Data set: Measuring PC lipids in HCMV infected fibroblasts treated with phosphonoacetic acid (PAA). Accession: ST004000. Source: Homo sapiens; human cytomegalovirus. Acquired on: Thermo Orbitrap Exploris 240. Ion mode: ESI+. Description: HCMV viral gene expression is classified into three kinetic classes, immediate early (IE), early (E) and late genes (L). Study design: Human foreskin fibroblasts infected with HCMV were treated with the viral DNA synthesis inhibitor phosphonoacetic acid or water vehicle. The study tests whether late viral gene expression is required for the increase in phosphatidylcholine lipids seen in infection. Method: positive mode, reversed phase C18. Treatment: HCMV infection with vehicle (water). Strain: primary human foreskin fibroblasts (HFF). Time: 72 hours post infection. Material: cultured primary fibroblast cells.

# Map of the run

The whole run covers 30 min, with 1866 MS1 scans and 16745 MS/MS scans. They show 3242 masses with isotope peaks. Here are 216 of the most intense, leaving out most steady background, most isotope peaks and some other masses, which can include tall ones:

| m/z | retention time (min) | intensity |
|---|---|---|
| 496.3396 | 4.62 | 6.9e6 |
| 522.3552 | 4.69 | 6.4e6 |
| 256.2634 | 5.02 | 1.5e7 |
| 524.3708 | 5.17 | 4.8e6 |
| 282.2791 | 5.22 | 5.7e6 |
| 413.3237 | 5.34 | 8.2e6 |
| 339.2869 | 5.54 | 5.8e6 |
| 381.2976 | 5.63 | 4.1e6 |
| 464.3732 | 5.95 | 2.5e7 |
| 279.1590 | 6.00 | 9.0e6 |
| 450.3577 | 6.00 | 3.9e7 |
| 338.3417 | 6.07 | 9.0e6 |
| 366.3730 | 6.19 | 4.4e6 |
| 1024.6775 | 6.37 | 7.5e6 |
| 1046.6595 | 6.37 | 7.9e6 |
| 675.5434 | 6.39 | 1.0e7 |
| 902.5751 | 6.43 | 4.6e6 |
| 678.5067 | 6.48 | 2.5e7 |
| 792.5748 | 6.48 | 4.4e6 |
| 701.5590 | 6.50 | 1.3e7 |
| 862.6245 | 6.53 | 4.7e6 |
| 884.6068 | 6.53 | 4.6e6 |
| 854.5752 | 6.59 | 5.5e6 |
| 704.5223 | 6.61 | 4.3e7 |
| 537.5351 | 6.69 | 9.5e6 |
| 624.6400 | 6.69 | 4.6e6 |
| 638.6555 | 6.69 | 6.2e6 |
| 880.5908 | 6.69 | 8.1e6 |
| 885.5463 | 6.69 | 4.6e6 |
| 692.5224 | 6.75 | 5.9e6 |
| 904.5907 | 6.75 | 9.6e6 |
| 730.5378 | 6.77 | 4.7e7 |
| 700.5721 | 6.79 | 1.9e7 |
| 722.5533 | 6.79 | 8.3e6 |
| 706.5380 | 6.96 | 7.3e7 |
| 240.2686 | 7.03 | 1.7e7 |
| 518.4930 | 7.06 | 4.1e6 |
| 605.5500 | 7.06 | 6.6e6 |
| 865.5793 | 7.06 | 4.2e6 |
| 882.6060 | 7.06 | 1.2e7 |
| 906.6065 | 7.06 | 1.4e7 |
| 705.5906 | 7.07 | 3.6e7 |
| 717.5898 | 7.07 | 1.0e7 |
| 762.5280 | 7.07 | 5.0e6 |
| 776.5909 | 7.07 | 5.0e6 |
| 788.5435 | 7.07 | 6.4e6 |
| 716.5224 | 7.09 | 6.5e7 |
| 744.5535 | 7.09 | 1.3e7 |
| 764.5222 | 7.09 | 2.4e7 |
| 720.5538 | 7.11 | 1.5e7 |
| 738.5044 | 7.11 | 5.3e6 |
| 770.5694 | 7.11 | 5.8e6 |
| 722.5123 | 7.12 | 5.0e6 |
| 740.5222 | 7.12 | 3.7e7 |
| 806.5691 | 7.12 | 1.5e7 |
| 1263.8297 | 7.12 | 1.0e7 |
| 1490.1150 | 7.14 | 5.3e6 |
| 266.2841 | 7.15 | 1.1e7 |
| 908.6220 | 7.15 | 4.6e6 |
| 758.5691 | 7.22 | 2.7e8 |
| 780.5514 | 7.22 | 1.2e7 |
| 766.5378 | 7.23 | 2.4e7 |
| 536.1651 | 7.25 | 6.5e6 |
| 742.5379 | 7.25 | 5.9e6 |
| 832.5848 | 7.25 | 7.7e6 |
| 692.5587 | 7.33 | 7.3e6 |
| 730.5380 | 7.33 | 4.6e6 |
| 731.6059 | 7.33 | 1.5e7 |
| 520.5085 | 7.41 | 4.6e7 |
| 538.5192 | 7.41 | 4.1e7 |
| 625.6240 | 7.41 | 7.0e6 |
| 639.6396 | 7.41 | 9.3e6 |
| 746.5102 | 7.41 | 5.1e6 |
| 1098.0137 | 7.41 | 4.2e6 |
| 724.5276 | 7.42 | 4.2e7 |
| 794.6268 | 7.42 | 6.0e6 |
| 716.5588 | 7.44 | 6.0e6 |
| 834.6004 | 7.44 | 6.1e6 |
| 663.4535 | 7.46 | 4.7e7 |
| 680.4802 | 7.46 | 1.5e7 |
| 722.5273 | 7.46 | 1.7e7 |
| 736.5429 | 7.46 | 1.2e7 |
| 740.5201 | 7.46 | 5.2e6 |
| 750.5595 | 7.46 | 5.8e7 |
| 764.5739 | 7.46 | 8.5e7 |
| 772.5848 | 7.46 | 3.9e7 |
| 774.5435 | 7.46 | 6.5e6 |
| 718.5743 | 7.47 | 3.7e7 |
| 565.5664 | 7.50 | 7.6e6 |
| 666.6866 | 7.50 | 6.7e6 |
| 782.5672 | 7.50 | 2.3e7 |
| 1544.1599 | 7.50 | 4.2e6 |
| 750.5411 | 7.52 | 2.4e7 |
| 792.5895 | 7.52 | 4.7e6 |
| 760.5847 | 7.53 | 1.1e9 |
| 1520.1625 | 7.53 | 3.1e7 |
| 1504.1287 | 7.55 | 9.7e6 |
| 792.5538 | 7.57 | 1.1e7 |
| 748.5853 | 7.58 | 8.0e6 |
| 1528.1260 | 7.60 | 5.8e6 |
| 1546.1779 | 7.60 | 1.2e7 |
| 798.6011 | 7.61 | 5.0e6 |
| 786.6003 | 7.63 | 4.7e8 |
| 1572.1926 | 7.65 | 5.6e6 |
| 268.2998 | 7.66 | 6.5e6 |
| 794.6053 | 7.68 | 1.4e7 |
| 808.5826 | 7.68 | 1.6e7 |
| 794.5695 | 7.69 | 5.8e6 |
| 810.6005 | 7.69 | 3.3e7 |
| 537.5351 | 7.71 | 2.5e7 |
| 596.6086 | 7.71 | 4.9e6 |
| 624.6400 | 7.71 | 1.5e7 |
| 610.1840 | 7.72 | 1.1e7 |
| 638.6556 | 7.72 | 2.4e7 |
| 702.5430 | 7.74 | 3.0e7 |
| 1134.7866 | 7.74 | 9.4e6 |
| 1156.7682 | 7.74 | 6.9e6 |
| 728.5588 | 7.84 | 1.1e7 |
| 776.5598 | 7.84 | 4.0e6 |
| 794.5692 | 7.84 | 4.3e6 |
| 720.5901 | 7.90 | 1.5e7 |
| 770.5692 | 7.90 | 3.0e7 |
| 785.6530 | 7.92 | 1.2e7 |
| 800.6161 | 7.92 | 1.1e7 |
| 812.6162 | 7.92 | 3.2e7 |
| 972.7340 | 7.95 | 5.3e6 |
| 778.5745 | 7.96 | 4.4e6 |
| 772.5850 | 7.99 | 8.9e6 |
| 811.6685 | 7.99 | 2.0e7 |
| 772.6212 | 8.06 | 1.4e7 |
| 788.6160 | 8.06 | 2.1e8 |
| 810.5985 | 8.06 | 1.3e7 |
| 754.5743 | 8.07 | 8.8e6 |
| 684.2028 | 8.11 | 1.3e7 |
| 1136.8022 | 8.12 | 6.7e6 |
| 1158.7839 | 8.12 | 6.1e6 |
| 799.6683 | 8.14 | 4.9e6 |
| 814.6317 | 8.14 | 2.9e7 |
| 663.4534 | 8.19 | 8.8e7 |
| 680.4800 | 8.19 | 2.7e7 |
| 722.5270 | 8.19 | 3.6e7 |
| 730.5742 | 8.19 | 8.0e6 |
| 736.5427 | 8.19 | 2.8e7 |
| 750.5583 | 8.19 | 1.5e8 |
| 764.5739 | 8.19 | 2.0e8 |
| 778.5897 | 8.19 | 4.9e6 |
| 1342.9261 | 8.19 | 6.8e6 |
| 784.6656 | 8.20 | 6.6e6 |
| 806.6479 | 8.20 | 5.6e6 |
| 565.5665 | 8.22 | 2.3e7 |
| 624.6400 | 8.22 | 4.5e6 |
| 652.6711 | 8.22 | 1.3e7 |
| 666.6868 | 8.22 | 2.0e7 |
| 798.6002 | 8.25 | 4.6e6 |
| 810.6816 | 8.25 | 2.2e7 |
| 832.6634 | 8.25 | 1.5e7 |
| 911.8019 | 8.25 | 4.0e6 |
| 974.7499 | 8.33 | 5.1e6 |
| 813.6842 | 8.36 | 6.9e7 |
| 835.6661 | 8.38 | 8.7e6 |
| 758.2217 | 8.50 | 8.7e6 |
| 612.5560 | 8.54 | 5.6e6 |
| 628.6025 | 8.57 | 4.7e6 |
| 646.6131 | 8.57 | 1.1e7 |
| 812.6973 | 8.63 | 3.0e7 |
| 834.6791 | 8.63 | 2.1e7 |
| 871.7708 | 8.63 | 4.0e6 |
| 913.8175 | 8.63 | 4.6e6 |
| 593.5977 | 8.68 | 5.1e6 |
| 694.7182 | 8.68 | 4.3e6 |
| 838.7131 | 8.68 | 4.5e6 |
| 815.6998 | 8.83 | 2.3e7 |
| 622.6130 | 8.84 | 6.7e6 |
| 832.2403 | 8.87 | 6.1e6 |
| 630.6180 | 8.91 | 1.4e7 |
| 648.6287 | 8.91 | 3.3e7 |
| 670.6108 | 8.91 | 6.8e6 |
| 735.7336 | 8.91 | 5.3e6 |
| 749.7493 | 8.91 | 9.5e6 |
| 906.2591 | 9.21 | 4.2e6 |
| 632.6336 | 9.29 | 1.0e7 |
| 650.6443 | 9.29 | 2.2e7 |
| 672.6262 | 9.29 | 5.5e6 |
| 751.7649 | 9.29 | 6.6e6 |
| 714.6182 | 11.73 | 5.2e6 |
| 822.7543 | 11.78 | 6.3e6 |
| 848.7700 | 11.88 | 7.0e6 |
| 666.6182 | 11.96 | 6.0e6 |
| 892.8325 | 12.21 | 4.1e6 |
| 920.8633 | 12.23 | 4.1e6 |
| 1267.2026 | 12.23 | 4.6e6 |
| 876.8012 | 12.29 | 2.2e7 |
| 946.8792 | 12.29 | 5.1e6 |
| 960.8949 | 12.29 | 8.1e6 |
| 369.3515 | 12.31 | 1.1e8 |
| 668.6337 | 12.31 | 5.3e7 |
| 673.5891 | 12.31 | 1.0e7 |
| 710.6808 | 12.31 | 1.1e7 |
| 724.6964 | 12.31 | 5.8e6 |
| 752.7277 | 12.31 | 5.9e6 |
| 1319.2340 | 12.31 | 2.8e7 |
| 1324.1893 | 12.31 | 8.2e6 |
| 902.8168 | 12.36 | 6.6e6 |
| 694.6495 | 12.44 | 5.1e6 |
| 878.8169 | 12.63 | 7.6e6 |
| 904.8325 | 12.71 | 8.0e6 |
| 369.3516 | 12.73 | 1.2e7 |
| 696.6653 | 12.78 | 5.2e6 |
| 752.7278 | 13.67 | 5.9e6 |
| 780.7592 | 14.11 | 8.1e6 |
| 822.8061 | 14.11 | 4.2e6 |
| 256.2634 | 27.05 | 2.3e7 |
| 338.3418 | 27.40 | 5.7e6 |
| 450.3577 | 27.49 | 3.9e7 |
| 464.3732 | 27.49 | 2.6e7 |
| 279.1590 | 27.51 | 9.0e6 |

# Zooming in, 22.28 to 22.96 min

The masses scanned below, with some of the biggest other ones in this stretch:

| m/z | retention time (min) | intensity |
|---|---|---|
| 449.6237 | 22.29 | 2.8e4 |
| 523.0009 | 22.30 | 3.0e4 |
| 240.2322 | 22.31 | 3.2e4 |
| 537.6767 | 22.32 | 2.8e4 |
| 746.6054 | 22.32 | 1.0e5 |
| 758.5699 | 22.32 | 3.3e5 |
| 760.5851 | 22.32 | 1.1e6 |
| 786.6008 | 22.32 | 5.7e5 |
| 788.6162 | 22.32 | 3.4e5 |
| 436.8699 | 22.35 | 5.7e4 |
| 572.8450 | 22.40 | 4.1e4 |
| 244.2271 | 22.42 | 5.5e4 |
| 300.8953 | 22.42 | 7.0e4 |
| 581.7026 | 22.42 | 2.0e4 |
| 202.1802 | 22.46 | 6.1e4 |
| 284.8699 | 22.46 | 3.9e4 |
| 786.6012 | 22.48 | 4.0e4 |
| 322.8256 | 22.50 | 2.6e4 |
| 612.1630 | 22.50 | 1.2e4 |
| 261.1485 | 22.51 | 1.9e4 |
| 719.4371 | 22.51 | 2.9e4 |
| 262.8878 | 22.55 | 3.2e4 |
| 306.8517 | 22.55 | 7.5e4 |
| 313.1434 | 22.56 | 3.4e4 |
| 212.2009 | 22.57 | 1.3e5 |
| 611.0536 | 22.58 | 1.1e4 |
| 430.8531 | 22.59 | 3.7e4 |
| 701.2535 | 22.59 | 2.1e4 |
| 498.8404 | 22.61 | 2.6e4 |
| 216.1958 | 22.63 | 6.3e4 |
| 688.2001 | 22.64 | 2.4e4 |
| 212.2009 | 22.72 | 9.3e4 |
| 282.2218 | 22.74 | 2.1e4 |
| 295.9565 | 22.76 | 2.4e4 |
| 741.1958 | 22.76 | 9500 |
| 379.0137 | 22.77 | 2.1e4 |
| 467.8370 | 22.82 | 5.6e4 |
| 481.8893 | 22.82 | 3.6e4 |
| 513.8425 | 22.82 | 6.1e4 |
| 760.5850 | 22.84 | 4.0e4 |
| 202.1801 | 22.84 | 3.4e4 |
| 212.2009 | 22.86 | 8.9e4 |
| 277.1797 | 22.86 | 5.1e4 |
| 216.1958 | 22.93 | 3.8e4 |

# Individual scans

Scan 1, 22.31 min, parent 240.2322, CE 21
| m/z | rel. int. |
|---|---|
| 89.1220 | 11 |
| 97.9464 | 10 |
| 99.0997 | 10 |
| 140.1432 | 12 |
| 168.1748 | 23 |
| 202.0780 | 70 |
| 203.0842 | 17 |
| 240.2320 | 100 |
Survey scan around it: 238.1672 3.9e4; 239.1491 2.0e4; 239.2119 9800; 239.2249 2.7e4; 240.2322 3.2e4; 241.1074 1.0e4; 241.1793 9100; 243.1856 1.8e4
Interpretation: The ion is C15H30NO+. This scan alone may not settle the call.

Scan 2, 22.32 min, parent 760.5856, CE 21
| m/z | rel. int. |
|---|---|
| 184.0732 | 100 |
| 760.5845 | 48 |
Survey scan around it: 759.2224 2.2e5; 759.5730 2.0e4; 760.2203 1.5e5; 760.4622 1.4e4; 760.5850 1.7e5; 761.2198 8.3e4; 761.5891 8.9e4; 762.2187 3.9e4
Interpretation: Likely formula C42H82NO8P ([M+H]+, ion C42H83NO8P+). (p = 0.95) Likely class: Glycerophospholipids. The spectrum may be mixed.
Annotated peaks:
184.0732: C5H15NO4P+
760.5845: precursor

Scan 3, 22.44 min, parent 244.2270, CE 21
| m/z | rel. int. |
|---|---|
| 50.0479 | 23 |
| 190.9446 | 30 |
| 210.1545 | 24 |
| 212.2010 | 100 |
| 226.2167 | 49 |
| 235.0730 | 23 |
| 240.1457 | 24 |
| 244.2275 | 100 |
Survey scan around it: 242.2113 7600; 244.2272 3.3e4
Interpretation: The ion is C14H30NO2+. (p = 0.93).
Annotated peaks:
212.2010: C13H26NO+ loss of CH4O
226.2167: C14H28NO+ loss of H2O
244.2275: precursor

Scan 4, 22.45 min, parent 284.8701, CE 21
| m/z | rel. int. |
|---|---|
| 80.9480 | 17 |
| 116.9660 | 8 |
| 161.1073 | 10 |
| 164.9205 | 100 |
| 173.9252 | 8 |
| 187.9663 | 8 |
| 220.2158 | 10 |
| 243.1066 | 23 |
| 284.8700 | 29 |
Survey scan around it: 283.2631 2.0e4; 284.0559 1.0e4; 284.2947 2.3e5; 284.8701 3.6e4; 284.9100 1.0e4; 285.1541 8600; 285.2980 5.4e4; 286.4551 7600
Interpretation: Reads as inorganic or metal-containing ion. (p = 0.65) The spectrum may be mixed.

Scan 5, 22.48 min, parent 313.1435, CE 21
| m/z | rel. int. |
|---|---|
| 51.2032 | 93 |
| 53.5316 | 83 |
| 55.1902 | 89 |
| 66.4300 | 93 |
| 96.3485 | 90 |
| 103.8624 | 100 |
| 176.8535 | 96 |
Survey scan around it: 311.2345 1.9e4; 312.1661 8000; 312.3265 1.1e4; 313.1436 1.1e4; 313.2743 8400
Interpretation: Best ion formula, uncertain: C19H21O4+. This scan alone may not settle the call. Some main peaks are unassigned, so the spectrum may be mixed.

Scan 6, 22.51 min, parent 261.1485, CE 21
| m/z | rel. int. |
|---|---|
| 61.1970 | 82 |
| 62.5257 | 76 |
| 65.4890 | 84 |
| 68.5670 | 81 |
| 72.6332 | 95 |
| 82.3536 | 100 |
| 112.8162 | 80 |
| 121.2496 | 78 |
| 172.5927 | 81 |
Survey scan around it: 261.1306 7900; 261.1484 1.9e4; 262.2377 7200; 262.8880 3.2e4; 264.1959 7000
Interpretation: The ion is C16H21O3+. This ion alone may not settle the call. Some main peaks are unassigned, so the spectrum may be mixed.

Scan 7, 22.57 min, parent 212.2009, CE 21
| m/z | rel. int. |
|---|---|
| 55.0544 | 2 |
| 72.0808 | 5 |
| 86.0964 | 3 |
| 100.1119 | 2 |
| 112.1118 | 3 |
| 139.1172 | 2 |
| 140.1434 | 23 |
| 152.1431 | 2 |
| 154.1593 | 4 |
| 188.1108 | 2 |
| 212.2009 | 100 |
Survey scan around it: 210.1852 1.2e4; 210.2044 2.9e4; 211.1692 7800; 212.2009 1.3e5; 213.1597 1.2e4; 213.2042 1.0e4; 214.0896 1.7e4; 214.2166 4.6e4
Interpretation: The ion is C13H26NO+. (p = 0.99).
Annotated peaks:
55.0544: C4H7+
72.0808: C4H10N+
86.0964: C5H12N+
100.1119: C6H14N+
112.1118: C7H14N+
140.1434: C9H18N+ loss of C4H8O
152.1431: C10H18N+ loss of C3H8O
154.1593: C10H20N+ loss of C3H6O
212.2009: precursor

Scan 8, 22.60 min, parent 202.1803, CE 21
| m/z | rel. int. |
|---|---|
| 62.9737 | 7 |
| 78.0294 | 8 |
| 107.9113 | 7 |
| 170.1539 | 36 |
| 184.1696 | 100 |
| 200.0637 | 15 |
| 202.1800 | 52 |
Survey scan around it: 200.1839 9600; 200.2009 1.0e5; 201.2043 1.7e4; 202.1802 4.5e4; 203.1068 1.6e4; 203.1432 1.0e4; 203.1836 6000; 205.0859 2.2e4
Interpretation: Likely formula C11H23NO2 ([M+H]+, ion C11H24NO2+). (p = 0.95).
Annotated peaks:
170.1539: C10H20NO+ loss of CH4O
184.1696: C11H22NO+ loss of H2O
202.1800: precursor
Candidates for C11H23NO2 [M+H]+, with the chance of each:
0.11 11-aminoundecanoicacid, NCCCCCCCCCCC(=O)O
0.89 other

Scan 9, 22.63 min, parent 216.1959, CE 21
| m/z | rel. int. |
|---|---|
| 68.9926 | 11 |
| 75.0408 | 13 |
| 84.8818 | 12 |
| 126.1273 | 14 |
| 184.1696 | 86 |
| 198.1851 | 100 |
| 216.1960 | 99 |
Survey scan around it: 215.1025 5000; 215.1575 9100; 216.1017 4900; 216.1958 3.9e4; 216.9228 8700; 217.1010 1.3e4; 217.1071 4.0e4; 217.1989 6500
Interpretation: Likely formula C12H25NO2 ([M+H]+, ion C12H26NO2+). (p = 0.90).
Annotated peaks:
126.1273: C8H16N+ loss of C4H10O2
184.1696: C11H22NO+ loss of CH4O
198.1851: C12H24NO+ loss of H2O
216.1960: precursor

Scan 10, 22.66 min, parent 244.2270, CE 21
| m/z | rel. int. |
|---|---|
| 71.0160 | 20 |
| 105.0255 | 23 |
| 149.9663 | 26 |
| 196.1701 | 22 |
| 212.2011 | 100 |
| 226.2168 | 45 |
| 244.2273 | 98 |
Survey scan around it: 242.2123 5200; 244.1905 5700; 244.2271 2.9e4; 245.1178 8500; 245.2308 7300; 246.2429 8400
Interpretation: The ion is C14H30NO2+. (p = 0.92).
Annotated peaks:
196.1701: C12H22NO+
212.2011: C13H26NO+ loss of CH4O
226.2168: C14H28NO+ loss of H2O
244.2273: precursor

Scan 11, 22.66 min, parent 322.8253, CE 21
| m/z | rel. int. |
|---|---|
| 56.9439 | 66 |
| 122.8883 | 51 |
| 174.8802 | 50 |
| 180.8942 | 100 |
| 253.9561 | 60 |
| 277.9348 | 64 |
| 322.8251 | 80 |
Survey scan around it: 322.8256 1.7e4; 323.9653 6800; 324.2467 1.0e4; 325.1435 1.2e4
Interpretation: Reads as inorganic or metal-containing ion. (p = 0.65)

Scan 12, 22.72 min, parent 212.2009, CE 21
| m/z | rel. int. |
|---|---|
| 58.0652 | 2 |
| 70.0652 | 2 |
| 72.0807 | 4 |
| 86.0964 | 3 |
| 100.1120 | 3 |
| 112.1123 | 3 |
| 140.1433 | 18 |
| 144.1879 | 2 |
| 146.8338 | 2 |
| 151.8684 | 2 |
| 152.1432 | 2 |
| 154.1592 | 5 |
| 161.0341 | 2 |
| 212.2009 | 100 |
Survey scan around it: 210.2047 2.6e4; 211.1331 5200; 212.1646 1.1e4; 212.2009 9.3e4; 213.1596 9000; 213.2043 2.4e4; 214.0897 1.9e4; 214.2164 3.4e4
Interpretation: The ion is C13H26NO+. (p = 0.99).
Annotated peaks:
58.0652: C3H8N+
70.0652: C4H8N+
72.0807: C4H10N+
86.0964: C5H12N+
100.1120: C6H14N+
112.1123: C7H14N+
140.1433: C9H18N+ loss of C4H8O
152.1432: C10H18N+ loss of C3H8O
154.1592: C10H20N+ loss of C3H6O
212.2009: precursor

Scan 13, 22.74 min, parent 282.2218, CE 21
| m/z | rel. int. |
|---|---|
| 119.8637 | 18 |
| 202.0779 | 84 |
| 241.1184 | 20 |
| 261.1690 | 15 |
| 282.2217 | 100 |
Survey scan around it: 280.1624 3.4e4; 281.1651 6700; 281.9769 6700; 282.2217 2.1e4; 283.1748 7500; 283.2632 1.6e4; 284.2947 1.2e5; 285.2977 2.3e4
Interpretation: Best ion formula, uncertain: C20H28N+. Some main peaks are unassigned, so the spectrum may be mixed.

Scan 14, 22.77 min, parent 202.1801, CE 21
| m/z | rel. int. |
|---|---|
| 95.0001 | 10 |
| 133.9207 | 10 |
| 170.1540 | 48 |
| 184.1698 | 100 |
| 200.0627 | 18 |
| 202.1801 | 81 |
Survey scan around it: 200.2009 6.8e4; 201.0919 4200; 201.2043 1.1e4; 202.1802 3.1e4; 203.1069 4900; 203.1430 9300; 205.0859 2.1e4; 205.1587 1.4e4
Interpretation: Likely formula C11H23NO2 ([M+H]+, ion C11H24NO2+). (p = 0.74).
Annotated peaks:
170.1540: C10H20NO+ loss of CH4O
184.1698: C11H22NO+ loss of H2O
202.1801: precursor

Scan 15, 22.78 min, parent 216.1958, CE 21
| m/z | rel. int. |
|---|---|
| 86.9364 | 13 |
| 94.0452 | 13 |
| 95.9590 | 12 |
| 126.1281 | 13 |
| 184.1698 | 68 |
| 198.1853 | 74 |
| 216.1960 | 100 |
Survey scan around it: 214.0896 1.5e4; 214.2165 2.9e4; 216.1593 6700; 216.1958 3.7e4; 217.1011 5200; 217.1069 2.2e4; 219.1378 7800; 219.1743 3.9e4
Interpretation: Likely formula C12H25NO2 ([M+H]+, ion C12H26NO2+). (p = 0.89).
Annotated peaks:
126.1281: C8H16N+ loss of C4H10O2
184.1698: C11H22NO+ loss of CH4O
198.1853: C12H24NO+ loss of H2O
216.1960: precursor

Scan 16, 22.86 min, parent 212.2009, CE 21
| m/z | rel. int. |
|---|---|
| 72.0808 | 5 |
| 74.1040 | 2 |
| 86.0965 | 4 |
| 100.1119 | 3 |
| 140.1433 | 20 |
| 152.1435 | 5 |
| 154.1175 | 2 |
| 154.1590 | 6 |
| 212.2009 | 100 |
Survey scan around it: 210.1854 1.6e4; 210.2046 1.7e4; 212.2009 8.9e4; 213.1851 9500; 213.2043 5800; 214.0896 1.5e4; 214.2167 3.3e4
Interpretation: The ion is C13H26NO+. (p = 0.99).
Annotated peaks:
72.0808: C4H10N+
86.0965: C5H12N+
100.1119: C6H14N+
140.1433: C9H18N+ loss of C4H8O
152.1435: C10H18N+ loss of C3H8O
154.1590: C10H20N+ loss of C3H6O
212.2009: precursor

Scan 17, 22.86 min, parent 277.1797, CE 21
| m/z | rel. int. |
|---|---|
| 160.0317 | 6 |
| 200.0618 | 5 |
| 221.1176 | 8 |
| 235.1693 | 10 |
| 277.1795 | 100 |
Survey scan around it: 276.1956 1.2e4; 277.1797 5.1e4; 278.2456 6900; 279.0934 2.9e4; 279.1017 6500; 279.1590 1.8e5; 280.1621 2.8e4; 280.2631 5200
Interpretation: The ion is C17H25O3+. (p = 0.95).
Annotated peaks:
221.1176: C13H17O3+ loss of C4H8
235.1693: C15H23O2+ loss of C2H2O
277.1795: precursor

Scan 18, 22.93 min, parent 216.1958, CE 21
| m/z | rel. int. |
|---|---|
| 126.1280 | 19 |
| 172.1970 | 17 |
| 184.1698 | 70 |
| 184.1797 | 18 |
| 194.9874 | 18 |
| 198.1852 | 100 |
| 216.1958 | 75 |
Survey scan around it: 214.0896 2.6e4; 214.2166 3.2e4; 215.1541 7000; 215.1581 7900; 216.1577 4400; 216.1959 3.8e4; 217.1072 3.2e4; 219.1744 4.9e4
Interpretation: Likely formula C12H25NO2 ([M+H]+, ion C12H26NO2+). (p = 0.89).
Annotated peaks:
126.1280: C8H16N+ loss of C4H10O2
184.1698: C11H22NO+ loss of CH4O
198.1852: C12H24NO+ loss of H2O
216.1958: precursor

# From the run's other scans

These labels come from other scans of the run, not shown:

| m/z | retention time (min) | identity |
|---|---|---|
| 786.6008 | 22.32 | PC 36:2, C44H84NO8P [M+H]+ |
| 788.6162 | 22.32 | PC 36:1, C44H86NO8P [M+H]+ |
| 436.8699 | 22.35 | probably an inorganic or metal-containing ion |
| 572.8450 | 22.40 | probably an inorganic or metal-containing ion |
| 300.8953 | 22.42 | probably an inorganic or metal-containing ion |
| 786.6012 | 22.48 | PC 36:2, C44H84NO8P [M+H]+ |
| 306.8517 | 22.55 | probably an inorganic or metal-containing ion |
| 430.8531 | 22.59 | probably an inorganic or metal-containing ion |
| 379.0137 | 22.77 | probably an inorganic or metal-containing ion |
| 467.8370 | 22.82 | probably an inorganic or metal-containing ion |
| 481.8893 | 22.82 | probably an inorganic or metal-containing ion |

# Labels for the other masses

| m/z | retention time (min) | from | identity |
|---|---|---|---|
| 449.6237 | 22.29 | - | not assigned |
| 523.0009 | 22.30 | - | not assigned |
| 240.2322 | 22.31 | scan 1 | probably C15H30NO+ |
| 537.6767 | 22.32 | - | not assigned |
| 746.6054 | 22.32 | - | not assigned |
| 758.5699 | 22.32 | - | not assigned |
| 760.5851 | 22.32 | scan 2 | probably C42H82NO8P [M+H]+ (the spectrum may be mixed) |
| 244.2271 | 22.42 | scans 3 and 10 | C14H30NO2+ |
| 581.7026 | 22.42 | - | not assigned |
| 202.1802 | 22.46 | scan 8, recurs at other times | probably C11H23NO2 [M+H]+ (perhaps background, or a peak's tail) |
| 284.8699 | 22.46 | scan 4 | probably an inorganic or metal-containing ion |
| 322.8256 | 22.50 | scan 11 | probably an inorganic or metal-containing ion |
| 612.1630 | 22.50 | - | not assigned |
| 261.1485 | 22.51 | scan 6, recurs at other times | probably C16H21O3+ (the spectrum may be mixed) (perhaps background, or a peak's tail) |
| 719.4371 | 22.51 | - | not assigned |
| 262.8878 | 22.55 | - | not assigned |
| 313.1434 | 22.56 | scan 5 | tentatively C19H21O4+ (the spectrum may be mixed) |
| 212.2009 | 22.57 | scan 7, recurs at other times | C13H26NO+ (perhaps background, or a peak's tail) |
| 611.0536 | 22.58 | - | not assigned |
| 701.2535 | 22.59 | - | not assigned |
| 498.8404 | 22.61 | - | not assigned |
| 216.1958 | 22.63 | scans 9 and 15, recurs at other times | probably C12H25NO2 [M+H]+ (perhaps background, or a peak's tail) |
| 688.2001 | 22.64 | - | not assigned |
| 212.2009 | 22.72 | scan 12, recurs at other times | C13H26NO+ (perhaps background, or a peak's tail) |
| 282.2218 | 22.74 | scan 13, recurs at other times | tentatively C20H28N+ (the spectrum may be mixed) (perhaps background, or a peak's tail) |
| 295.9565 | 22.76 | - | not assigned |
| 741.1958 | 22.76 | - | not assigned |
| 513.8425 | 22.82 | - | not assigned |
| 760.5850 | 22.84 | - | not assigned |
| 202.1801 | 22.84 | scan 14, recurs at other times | probably C11H23NO2 [M+H]+ (perhaps background, or a peak's tail) |
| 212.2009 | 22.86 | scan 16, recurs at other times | C13H26NO+ (perhaps background, or a peak's tail) |
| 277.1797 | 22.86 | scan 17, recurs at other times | C17H25O3+ (perhaps background, or a peak's tail) |
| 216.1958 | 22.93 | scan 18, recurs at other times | probably C12H25NO2 [M+H]+ (perhaps background, or a peak's tail) |